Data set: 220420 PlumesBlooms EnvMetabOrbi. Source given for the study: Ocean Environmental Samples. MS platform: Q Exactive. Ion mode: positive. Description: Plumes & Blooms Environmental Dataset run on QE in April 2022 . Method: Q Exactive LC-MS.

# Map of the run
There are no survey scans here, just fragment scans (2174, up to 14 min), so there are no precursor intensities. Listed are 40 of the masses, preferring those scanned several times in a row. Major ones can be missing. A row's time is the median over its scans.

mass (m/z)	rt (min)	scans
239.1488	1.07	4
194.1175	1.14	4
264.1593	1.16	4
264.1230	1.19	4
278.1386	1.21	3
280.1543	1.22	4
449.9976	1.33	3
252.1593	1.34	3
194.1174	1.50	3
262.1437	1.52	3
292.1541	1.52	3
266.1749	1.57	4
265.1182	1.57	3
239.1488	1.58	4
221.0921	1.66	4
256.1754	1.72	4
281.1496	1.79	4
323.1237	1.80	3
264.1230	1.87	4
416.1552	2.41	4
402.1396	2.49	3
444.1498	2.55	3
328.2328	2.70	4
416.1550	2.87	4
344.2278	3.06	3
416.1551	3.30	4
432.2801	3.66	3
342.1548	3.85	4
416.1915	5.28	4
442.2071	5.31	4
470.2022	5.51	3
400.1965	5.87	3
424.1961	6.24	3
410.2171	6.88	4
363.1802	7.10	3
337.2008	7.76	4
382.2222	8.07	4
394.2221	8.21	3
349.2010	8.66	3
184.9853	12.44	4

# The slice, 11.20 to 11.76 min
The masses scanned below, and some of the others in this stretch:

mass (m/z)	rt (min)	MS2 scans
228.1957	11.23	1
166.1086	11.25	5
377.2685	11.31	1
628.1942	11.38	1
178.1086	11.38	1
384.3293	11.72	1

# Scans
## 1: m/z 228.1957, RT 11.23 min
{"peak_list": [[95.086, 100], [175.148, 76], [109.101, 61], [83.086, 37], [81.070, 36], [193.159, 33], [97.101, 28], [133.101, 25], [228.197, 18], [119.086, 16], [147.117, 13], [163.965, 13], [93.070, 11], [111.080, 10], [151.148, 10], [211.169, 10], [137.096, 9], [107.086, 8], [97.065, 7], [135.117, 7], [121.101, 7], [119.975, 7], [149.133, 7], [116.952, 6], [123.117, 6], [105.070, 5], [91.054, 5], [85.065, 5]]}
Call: Composition C13H26NO2+; not identified further. Confidence 1.00. Likely class: Fatty Acyls.
Peak formulas, by exact mass: m/z 228.197 precursor | m/z 211.169 C13H23O2+ (loss of NH3) | m/z 193.159 C13H21O+ (loss of H2O + NH3) | m/z 175.148 C13H19+ (loss of 2 H2O + NH3) | m/z 151.148 C11H19+ (loss of C2H7NO2) | m/z 149.133 C11H17+ | m/z 147.117 C11H15+ | m/z 135.117 C10H15+ | m/z 123.117 C9H15+ | m/z 121.101 C9H13+ | m/z 119.086 C9H11+ | m/z 111.080 C7H11O+ | m/z 109.101 C8H13+ | m/z 107.086 C8H11+ | m/z 105.070 C8H9+ | m/z 97.101 C7H13+ | m/z 97.065 C6H9O+ | m/z 95.086 C7H11+ | m/z 93.070 C7H9+ | m/z 91.054 C7H7+ | m/z 85.065 C5H9O+ | m/z 83.086 C6H11+ | m/z 81.070 C6H9+

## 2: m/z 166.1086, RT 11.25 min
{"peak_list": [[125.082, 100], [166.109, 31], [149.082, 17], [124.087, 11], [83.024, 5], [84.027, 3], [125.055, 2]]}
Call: Composition C7H12N5+; not identified further. Confidence 1.00.
Peak formulas, by exact mass: m/z 166.109 precursor | m/z 149.082 C7H9N4+ (loss of NH3) | m/z 125.082 C5H9N4+ (loss of C2H3N) | m/z 124.087 C6H10N3+ (loss of CH2N2)

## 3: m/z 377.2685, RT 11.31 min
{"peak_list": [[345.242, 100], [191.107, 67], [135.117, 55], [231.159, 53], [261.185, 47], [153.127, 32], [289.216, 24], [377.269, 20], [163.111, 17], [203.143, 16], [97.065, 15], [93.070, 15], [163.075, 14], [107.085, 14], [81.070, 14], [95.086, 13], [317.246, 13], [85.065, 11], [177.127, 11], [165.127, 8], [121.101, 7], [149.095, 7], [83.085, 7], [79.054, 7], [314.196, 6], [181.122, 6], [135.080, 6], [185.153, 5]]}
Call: Likely formula C23H36O4 ([M+H]+, ion C23H37O4+). Confidence 0.94.
Peak formulas, by exact mass: m/z 377.269 precursor | m/z 345.242 C22H33O3+ (loss of CH4O) | m/z 289.216 C19H29O2+ (loss of C4H8O2) | m/z 261.185 C17H25O2+ | m/z 231.159 C12H23O4+ | m/z 203.143 C14H19O+ | m/z 191.107 C12H15O2+ | m/z 185.153 C11H21O2+ | m/z 181.122 C11H17O2+ | m/z 177.127 C12H17O+ | m/z 165.127 C11H17O+ | m/z 163.111 C11H15O+ | m/z 163.075 C10H11O2+ | m/z 153.127 C10H17O+ | m/z 149.095 C10H13O+ | m/z 135.117 C10H15+ | m/z 135.080 C9H11O+ | m/z 121.101 C9H13+ | m/z 107.085 C8H11+ | m/z 97.065 C6H9O+ | m/z 95.086 C7H11+ | m/z 93.070 C7H9+ | m/z 85.065 C5H9O+ | m/z 83.085 C6H11+ | m/z 81.070 C6H9+ | m/z 79.054 C6H7+

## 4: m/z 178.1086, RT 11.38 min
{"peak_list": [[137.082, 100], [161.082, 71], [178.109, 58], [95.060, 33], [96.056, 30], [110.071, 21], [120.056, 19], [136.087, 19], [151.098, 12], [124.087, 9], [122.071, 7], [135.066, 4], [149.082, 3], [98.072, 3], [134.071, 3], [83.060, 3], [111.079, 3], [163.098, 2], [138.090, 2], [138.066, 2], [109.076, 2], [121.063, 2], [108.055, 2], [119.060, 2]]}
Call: Composition C8H12N5+; not identified further. Confidence 1.00.
Peak formulas, by exact mass: m/z 178.109 precursor | m/z 161.082 C8H9N4+ (loss of NH3) | m/z 151.098 C7H11N4+ (loss of HCN) | m/z 137.082 C6H9N4+ (loss of C2H3N) | m/z 136.087 C7H10N3+ (loss of CH2N2) | m/z 124.087 C6H10N3+ (loss of C2H2N2) | m/z 122.071 C6H8N3+ (loss of C2H4N2) | m/z 120.056 C6H6N3+ (loss of C2H6N2) | m/z 110.071 C5H8N3+ (loss of C3H4N2) | m/z 96.056 C4H6N3+ (loss of C4H6N2) | m/z 95.060 C5H7N2+ (loss of C3H5N3)

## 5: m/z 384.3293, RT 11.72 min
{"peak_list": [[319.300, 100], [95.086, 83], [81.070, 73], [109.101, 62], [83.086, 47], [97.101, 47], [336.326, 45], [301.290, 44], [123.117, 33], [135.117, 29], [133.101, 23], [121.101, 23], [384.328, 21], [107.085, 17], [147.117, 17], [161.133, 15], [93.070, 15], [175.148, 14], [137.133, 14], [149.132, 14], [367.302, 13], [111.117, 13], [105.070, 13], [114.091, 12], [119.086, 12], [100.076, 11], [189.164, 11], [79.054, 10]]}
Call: Likely formula C23H45NOS ([M+H]+, ion C23H46NOS+). Confidence 0.85.
Peak formulas, by exact mass: m/z 384.328 precursor | m/z 367.302 C23H43OS+ (loss of NH3) | m/z 336.326 C22H42NO+ (loss of CH4S) | m/z 319.300 C22H39O+ | m/z 301.290 C22H37+ | m/z 189.164 C14H21+ | m/z 175.148 C13H19+ | m/z 161.133 C12H17+ | m/z 149.132 C11H17+ | m/z 147.117 C11H15+ | m/z 137.133 C10H17+ | m/z 135.117 C10H15+ | m/z 123.117 C9H15+ | m/z 121.101 C9H13+ | m/z 119.086 C9H11+ | m/z 114.091 C6H12NO+ | m/z 111.117 C8H15+ | m/z 109.101 C8H13+ | m/z 107.085 C8H11+ | m/z 105.070 C8H9+ | m/z 100.076 C5H10NO+ | m/z 97.101 C7H13+ | m/z 95.086 C7H11+ | m/z 93.070 C7H9+ | m/z 83.086 C6H11+ | m/z 81.070 C6H9+ | m/z 79.054 C6H7+

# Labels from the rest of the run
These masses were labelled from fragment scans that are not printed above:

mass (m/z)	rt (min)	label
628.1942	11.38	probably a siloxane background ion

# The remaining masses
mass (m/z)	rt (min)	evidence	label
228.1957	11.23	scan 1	C13H26NO2+
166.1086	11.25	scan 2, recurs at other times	C7H12N5+ (perhaps background, or a peak's tail)
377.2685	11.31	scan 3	probably C23H36O4 [M+H]+
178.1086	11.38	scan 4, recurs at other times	C8H12N5+ (perhaps background, or a peak's tail)
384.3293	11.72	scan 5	probably C23H45NOS [M+H]+